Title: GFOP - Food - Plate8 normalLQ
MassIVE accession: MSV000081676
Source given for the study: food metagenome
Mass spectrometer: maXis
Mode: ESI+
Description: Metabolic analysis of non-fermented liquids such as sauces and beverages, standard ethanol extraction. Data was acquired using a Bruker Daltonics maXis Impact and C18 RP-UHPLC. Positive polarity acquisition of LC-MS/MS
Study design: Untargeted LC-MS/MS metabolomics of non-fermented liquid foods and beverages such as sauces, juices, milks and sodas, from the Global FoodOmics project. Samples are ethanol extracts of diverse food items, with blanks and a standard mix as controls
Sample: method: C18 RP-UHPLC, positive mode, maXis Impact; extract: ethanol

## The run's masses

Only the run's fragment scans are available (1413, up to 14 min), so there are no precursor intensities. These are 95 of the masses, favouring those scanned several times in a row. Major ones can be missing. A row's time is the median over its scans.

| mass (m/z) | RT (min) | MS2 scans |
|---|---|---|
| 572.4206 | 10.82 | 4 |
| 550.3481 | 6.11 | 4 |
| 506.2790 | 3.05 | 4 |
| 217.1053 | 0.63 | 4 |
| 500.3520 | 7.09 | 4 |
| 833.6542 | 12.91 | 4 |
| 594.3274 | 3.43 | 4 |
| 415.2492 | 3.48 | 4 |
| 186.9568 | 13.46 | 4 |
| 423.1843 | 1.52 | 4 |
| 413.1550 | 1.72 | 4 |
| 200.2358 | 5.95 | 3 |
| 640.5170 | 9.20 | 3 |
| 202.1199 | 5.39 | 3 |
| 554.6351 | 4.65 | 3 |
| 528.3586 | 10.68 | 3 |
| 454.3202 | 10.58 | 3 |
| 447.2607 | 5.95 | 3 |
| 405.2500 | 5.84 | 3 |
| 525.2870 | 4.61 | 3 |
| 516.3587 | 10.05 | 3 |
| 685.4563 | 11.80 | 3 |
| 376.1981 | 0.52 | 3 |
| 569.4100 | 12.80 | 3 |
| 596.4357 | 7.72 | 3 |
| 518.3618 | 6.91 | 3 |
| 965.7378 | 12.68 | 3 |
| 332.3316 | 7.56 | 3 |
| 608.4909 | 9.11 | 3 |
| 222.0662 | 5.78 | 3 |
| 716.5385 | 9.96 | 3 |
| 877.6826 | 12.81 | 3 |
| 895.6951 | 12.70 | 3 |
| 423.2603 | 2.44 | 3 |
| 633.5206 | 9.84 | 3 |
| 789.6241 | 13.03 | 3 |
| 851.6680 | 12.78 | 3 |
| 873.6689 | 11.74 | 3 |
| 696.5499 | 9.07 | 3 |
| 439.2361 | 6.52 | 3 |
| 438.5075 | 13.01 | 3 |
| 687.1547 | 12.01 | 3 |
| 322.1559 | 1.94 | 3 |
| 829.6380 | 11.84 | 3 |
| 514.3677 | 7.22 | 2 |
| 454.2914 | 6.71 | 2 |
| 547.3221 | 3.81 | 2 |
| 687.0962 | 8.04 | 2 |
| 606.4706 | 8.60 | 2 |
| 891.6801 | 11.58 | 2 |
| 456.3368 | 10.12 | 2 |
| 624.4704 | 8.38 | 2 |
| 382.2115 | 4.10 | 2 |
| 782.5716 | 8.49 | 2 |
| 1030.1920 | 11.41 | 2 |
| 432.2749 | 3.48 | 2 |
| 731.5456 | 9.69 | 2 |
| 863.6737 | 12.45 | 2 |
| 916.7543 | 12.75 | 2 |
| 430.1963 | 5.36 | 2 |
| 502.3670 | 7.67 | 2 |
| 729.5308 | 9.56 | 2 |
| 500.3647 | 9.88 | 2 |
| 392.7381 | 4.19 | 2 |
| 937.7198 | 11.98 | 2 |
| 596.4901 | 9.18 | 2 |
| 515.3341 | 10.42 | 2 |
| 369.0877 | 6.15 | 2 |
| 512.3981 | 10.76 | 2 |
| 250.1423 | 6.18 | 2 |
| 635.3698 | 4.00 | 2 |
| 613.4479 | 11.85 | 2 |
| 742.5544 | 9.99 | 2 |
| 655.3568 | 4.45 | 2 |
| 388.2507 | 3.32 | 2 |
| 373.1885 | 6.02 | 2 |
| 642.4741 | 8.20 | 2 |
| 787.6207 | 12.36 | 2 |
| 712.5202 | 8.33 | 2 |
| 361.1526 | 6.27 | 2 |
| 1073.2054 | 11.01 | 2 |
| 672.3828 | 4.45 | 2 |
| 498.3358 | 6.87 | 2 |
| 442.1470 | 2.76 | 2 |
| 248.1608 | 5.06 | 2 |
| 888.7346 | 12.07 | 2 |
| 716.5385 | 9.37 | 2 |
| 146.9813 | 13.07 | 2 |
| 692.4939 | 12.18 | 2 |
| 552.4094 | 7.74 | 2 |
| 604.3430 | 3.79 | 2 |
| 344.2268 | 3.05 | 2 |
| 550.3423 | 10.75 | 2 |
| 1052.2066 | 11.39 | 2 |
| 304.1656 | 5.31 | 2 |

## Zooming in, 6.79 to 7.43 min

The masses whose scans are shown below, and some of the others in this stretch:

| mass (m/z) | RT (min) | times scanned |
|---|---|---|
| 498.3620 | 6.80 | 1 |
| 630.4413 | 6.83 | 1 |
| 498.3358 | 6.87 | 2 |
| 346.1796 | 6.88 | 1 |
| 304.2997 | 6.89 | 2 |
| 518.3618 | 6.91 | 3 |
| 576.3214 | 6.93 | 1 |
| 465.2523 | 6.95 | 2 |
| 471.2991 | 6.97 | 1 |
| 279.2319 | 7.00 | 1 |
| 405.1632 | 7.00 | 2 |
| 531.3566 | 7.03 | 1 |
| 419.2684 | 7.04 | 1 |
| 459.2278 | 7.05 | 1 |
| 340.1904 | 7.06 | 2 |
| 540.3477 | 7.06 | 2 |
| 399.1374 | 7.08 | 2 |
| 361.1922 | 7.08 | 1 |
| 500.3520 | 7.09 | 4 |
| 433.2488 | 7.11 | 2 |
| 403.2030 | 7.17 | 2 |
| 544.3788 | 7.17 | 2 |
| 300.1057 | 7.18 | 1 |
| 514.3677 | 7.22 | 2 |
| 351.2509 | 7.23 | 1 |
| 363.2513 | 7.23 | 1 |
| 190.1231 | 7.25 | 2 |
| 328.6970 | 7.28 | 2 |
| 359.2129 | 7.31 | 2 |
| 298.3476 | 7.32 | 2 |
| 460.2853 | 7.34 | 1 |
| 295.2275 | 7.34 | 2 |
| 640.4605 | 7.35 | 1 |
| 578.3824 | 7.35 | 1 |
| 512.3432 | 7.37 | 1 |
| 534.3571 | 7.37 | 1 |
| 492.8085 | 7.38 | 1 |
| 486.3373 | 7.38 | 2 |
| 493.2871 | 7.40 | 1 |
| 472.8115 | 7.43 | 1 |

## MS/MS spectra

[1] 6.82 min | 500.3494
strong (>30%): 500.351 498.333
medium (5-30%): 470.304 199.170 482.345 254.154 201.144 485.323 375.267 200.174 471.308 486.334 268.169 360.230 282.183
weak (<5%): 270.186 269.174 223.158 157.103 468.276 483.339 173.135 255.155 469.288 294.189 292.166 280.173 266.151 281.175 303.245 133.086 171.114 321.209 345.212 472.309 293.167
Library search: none. Candidate ion formulas, none certain: C29H46N3O4+ 0.10.

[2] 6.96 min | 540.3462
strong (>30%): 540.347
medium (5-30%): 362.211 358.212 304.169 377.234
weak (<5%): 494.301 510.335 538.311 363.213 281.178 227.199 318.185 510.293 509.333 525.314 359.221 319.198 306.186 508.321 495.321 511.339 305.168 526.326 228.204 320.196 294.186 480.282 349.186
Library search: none. No formula scored well. Neutral losses: CH2O to 510.335, CH4O to 508.321.

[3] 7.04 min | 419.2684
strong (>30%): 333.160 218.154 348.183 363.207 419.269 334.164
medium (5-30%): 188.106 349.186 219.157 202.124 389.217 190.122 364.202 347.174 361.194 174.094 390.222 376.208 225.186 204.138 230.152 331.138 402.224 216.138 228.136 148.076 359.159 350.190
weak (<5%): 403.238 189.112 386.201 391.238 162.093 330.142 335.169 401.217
Ion formula probably C27H35N2O2+. Estimated probability 0.51.
Fragment ions:
- 419.269 = C27H35N2O2+ (precursor)
- 403.238 = C26H31N2O2+ (CH4 lost)
- 391.238 = C25H31N2O2+ (C2H4 lost)
- 363.207 = C23H27N2O2+ (C4H8 lost)
- 361.194 = C23H25N2O2+ (C4H10 lost)
- 347.174 = C22H23N2O2+ (C5H12 lost)
- 333.160 = C21H21N2O2+ (C6H14 lost)
- 225.186 = C14H25O2+ (C13H10N2 lost)
- 218.154 = C14H20NO+
- 216.138 = C14H18NO+
- 204.138 = C13H18NO+
- 202.124 = C13H16NO+
- 190.122 = C12H16NO+
- 188.106 = C12H14NO+
- 162.093 = C10H12NO+
- 148.076 = C9H10NO+

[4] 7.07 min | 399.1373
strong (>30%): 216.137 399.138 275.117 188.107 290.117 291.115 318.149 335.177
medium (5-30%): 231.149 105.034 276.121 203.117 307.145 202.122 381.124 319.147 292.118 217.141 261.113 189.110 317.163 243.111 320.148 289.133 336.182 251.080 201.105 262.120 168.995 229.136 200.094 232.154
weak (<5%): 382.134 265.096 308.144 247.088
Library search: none. Candidate ion formulas, none certain: C21H23N2O4S+ 0.63. The first would be C21H22N2O4S as [M+H]+. If C21H23N2O4S+: fragments: 335.177 C21H23N2O2+, 318.149 C21H20NO2+, 307.145 C19H19N2O2+, 290.117 C19H16NO2+, 289.133 C19H17N2O+, 265.096 C16H13N2O2+, 261.113 C15H17O4+, 251.080 C15H11N2O2+, 247.088 C16H11N2O+, 231.149 C14H19N2O+, 216.137 C14H18NO+, 203.117 C12H15N2O+, 202.122 C13H16NO+, 201.105 C9H17N2OS+, 200.094 C9H14NO4+, 188.107 C12H14NO+, 168.995 C7H5O3S+, 105.034 C7H5O+.

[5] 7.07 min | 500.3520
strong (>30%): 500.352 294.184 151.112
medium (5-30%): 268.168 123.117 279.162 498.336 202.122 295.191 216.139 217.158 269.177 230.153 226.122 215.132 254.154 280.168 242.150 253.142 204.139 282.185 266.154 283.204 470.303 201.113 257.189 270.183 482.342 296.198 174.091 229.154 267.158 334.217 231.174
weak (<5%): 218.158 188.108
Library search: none. Candidate ion formulas, none certain: C27H51NO5P+ 0.42. Fragments with one fitting formula: 123.117 C9H15+.

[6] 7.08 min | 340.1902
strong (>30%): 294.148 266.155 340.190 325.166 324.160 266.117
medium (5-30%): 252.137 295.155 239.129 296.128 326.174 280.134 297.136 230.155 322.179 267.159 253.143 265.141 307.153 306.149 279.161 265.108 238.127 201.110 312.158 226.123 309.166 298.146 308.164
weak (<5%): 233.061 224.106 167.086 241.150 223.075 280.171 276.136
Ion formula probably C21H26NO3+. Estimated probability 0.63.
Fragment ions:
- 340.190 = C21H26NO3+ (precursor)
- 326.174 = C20H24NO3+ (CH2 lost)
- 324.160 = C20H22NO3+ (CH4 lost)
- 322.179 = C21H24NO2+ (H2O lost)
- 312.158 = C19H22NO3+ (C2H4 lost)
- 308.164 = C20H22NO2+ (CH4O lost)
- 306.149 = C20H20NO2+
- 298.146 = C18H20NO3+ (C3H6 lost)
- 296.128 = C18H18NO3+ (C3H8 lost)
- 294.148 = C19H20NO2+ (C2H6O lost)
- 280.134 = C18H18NO2+ (C3H8O lost)
- 266.155 = C18H20NO+ (C3H6O2 lost)
- 266.117 = C17H16NO2+ (C4H10O lost)
- 252.137 = C17H18NO+ (C4H8O2 lost)
- 230.155 = C15H20NO+ (C6H6O2 lost)
- 226.123 = C15H16NO+ (C6H10O2 lost)
- 224.106 = C15H14NO+ (C6H12O2 lost)
- 223.075 = C15H11O2+ (C6H15NO lost)
- 167.086 = C13H11+ (C8H15NO3 lost)

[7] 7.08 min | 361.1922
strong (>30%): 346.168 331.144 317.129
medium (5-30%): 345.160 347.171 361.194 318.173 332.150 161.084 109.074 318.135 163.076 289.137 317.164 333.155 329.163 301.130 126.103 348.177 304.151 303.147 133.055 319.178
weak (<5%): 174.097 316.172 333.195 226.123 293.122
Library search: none. Candidate ion formulas, none certain: C23H25N2O2+ 0.58. The first would be C23H24N2O2 as [M+H]+. If C23H25N2O2+: fragments: 345.160 C22H21N2O2+, 333.195 C22H25N2O+, 331.144 C21H19N2O2+, 329.163 C22H21N2O+, 317.164 C21H21N2O+, 317.129 C20H17N2O2+, 316.172 C22H22NO+, 303.147 C20H19N2O+, 289.137 C19H17N2O+, 226.123 C15H16NO+, 163.076 C10H11O2+.

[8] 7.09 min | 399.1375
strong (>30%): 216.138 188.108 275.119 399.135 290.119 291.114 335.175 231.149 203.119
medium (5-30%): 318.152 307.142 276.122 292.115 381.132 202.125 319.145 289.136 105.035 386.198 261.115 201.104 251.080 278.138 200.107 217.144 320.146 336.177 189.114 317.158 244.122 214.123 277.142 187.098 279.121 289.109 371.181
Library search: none. Candidate ion formulas, none certain: C21H23N2O4S+ 0.29.

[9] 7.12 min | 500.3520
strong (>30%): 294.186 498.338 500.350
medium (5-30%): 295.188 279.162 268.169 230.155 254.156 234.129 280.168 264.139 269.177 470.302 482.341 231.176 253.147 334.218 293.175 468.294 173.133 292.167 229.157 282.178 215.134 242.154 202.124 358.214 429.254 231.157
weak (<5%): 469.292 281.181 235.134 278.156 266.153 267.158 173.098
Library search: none. Candidate ion formulas, none certain: C29H46N3O4+ 0.10.

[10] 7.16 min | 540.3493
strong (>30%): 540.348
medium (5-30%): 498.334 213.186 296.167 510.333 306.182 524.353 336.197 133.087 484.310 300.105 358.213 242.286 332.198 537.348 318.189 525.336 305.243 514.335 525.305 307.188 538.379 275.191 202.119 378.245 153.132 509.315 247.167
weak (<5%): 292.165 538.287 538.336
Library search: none. Candidate ion formulas, none certain: C24H50N3O10+ 0.13.

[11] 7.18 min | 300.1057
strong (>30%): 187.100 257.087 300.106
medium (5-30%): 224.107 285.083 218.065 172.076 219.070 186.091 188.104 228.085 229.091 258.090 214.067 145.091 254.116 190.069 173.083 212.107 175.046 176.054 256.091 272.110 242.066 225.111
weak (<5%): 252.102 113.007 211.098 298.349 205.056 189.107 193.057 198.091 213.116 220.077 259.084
Reads as calcium adduct ion (CaC11H22N3O2S+). Estimated probability 0.56.

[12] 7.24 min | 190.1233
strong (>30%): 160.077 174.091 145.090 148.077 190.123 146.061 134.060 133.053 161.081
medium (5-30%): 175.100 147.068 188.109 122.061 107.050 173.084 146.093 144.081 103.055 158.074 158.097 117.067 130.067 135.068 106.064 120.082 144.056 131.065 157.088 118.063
Likely formula C12H15NO ([M+H]+, ion C12H16NO+). Estimated probability 0.85.
Candidates for C12H15NO [M+H]+, with the chance of each:
- 2,2,4-trimethyl-1H-quinolin-6-ol, CC1=CC(C)(C)Nc2ccc(O)cc21: 0.17
- 2,2,4-trimethyl-1H-quinolin-7-ol, CC1=CC(C)(C)Nc2cc(O)ccc21: 0.07
- none of these: 0.76
Fragment ions:
- 190.123 = C12H16NO+ (precursor)
- 174.091 = C11H12NO+ (CH4 lost)
- 160.077 = C10H10NO+ (C2H6 lost)
- 158.097 = C11H12N+ (CH4O lost)
- 148.077 = C9H10NO+ (C3H6 lost)
- 146.061 = C9H8NO+ (C3H8 lost)
- 144.081 = C10H10N+ (C2H6O lost)
- 134.060 = C8H8NO+ (C4H8 lost)
- 130.067 = C9H8N+ (C3H8O lost)
- 122.061 = C7H8NO+ (C5H8 lost)
- 120.082 = C8H10N+ (C4H6O lost)
- 107.050 = C7H7O+ (C5H9N lost)
- 106.064 = C7H8N+ (C5H8O lost)
- 103.055 = C8H7+ (C4H9NO lost)

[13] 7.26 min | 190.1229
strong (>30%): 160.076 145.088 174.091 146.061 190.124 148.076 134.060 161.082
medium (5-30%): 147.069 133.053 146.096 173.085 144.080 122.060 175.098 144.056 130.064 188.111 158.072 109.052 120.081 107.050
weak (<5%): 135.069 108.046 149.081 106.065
Likely formula C12H15NO ([M+H]+, ion C12H16NO+). Estimated probability 0.86.
Candidates for C12H15NO [M+H]+, with the chance of each:
- 2,2,4-trimethyl-1H-quinolin-6-ol, CC1=CC(C)(C)Nc2ccc(O)cc21: 0.17
- 2,2,4-trimethyl-1H-quinolin-7-ol, CC1=CC(C)(C)Nc2cc(O)ccc21: 0.07
- none of these: 0.76
Fragment ions:
- 190.124 = C12H16NO+ (precursor)
- 174.091 = C11H12NO+ (CH4 lost)
- 160.076 = C10H10NO+ (C2H6 lost)
- 148.076 = C9H10NO+ (C3H6 lost)
- 146.096 = C10H12N+ (C2H4O lost)
- 146.061 = C9H8NO+ (C3H8 lost)
- 144.080 = C10H10N+ (C2H6O lost)
- 134.060 = C8H8NO+ (C4H8 lost)
- 130.064 = C9H8N+ (C3H8O lost)
- 122.060 = C7H8NO+ (C5H8 lost)
- 120.081 = C8H10N+ (C4H6O lost)
- 107.050 = C7H7O+ (C5H9N lost)
- 106.065 = C7H8N+ (C5H8O lost)

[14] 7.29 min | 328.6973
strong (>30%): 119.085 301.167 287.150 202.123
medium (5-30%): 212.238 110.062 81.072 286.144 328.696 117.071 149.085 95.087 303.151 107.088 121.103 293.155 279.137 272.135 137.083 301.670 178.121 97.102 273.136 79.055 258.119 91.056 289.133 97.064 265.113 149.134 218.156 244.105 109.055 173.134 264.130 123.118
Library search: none. No formula scored well. Fragments with one fitting formula: 123.118 C9H15+, 121.103 C9H13+, 117.071 C9H9+, 110.062 C6H8NO+, 97.102 C7H13+, 95.087 C7H11+, 79.055 C6H7+.

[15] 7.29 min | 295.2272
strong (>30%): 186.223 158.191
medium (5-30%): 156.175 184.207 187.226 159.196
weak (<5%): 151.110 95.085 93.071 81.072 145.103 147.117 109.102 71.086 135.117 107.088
The ion is C18H31O3+. This scan alone may not settle the call. Much of the strong signal is not assigned to this ion.

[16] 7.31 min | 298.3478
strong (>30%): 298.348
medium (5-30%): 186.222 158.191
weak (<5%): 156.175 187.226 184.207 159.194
The ion is C20H44N+. Estimated probability 1.00. Class: Organonitrogen compounds.
Fragment ions:
- 298.348 = C20H44N+ (precursor)
- 186.222 = C12H28N+ (C8H16 lost)
- 184.207 = C12H26N+ (C8H18 lost)
- 158.191 = C10H24N+ (C10H20 lost)
- 156.175 = C10H22N+ (C10H22 lost)

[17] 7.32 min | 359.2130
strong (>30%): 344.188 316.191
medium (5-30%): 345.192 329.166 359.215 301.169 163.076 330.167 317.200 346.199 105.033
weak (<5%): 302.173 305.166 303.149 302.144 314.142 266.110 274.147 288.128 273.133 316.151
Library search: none. Candidate ion formulas, none certain: C24H27N2O+ 0.57. The first would be C24H26N2O as [M+H]+. If C24H27N2O+: fragments: 329.166 C22H21N2O+, 317.200 C22H25N2+, 305.166 C20H21N2O+, 301.169 C21H21N2+, 105.033 C7H5O+.

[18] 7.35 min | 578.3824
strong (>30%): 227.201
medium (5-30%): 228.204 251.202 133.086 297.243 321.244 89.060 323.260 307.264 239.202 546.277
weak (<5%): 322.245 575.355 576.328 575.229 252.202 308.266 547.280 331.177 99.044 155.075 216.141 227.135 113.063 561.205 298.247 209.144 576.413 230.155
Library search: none. Candidate ion formulas, none certain: C29H57NO8P+ 0.18. Fragments with one fitting formula: 89.060 C4H9O2+.

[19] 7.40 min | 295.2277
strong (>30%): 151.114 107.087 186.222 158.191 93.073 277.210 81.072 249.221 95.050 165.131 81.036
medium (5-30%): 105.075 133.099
Likely formula C18H30O3 ([M+H]+, ion C18H31O3+). Much of the strong signal is not assigned to this ion.

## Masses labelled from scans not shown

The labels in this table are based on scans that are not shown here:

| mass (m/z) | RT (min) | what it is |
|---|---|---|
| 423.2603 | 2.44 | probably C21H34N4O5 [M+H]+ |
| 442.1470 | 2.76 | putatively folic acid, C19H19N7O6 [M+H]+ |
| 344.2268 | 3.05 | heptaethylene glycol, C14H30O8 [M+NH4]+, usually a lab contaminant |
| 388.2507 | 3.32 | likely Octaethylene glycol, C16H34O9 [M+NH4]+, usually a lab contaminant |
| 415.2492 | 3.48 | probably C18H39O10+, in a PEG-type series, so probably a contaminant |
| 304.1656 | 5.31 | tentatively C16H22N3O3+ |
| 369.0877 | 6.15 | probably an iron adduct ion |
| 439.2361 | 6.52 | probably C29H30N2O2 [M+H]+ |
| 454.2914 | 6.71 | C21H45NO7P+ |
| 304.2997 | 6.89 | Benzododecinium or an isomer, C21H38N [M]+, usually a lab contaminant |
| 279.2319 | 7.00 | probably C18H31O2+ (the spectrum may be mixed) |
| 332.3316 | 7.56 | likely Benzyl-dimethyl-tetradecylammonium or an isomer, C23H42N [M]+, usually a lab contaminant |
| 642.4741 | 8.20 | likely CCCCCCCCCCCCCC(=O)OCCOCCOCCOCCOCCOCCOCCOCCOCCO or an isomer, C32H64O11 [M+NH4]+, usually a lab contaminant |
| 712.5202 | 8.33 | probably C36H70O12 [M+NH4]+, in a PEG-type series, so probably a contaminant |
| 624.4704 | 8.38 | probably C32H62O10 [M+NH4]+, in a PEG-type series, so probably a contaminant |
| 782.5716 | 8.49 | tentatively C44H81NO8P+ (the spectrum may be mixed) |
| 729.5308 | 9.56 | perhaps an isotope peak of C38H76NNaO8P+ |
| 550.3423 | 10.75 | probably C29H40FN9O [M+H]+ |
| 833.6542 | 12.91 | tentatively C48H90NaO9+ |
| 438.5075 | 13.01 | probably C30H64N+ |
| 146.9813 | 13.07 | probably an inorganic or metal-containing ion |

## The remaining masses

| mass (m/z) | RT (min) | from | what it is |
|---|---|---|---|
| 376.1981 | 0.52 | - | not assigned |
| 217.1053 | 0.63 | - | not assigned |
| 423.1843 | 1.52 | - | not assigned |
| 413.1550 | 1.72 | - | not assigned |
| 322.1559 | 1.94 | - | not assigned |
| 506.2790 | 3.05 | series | likely an ethoxylated polymer, in a series with steps of C2H4O |
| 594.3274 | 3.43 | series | likely an ethoxylated polymer, in a series with steps of C2H4O |
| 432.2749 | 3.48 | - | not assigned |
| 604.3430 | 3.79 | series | likely an ethoxylated polymer, in a series with steps of C2H4O |
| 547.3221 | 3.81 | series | likely an ethoxylated polymer, in a series with steps of C2H4O |
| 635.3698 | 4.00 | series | likely an ethoxylated polymer, in a series with steps of C2H4O |
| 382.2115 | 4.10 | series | likely an ethoxylated polymer, in a series with steps of C2H4O |
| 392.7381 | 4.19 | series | likely an ethoxylated polymer, in a series with steps of C2H4O |
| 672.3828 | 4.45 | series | likely an ethoxylated polymer, in a series with steps of C2H4O |
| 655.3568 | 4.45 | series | likely an ethoxylated polymer, in a series with steps of C2H4O |
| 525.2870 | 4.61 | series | likely an ethoxylated polymer, in a series with steps of C2H4O |
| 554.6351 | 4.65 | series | likely an ethoxylated polymer, in a series with steps of C2H4O |
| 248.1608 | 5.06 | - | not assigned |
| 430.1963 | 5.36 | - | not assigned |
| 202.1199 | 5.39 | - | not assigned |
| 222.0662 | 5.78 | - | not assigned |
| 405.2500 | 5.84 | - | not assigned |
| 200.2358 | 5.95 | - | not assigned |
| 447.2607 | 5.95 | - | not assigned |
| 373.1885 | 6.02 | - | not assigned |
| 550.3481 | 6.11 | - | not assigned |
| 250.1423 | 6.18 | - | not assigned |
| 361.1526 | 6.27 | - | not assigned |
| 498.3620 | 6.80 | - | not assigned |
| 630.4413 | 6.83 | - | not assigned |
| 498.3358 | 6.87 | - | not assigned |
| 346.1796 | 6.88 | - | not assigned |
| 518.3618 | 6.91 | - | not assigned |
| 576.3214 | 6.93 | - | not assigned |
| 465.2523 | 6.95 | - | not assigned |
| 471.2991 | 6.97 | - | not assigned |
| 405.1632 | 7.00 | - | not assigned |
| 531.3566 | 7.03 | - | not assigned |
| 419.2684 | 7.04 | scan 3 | tentatively C27H35N2O2+ |
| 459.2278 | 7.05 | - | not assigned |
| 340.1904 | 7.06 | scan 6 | tentatively C21H26NO3+ |
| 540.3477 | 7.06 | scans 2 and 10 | not assigned |
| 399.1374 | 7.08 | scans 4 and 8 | not assigned |
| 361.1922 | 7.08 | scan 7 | not assigned |
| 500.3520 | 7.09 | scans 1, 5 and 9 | not assigned |
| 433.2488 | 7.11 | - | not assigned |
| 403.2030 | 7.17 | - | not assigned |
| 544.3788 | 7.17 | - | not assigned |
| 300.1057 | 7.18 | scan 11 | probably a calcium adduct ion |
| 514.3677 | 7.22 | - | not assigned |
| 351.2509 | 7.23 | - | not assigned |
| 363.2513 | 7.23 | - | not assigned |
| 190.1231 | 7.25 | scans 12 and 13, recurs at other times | probably C12H15NO [M+H]+ (perhaps background, or a peak's tail) |
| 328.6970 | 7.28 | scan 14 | not assigned |
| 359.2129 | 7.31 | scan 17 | not assigned |
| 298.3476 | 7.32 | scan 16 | C20H44N+ |
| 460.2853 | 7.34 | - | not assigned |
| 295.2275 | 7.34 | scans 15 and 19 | probably C18H30O3 [M+H]+ (the spectrum may be mixed) |
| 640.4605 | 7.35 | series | likely an ethoxylated polymer, in a series with steps of C2H4O |
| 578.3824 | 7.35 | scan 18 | not assigned |
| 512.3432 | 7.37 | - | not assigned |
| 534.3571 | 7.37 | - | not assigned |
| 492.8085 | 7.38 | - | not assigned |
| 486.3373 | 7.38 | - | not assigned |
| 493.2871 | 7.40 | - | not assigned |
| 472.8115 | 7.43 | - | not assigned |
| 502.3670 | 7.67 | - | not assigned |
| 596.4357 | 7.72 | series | likely an ethoxylated polymer, in a series with steps of C2H4O |
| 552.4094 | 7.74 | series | likely an ethoxylated polymer, in a series with steps of C2H4O |
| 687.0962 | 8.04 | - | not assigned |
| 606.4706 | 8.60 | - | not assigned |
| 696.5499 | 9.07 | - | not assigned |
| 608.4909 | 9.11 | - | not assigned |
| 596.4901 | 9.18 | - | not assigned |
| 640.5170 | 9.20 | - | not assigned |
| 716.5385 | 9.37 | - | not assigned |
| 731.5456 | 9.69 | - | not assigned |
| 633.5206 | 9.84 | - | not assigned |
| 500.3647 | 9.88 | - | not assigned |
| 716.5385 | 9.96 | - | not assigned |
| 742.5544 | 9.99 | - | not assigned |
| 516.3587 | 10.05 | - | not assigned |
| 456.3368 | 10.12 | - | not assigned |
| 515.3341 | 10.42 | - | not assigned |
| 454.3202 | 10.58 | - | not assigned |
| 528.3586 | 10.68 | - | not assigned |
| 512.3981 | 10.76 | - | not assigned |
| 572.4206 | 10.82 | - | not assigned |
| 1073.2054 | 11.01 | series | likely an ethoxylated polymer, in a series with steps of C2H4O |
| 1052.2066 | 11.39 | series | likely an ethoxylated polymer, in a series with steps of C2H4O |
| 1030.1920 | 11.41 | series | likely an ethoxylated polymer, in a series with steps of C2H4O |
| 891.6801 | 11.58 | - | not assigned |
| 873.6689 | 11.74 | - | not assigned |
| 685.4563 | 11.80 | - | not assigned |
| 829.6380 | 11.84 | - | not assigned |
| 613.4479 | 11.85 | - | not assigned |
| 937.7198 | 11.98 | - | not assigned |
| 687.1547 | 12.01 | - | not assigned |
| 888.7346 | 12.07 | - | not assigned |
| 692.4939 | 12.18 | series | likely an ethoxylated polymer, in a series with steps of C2H4O |
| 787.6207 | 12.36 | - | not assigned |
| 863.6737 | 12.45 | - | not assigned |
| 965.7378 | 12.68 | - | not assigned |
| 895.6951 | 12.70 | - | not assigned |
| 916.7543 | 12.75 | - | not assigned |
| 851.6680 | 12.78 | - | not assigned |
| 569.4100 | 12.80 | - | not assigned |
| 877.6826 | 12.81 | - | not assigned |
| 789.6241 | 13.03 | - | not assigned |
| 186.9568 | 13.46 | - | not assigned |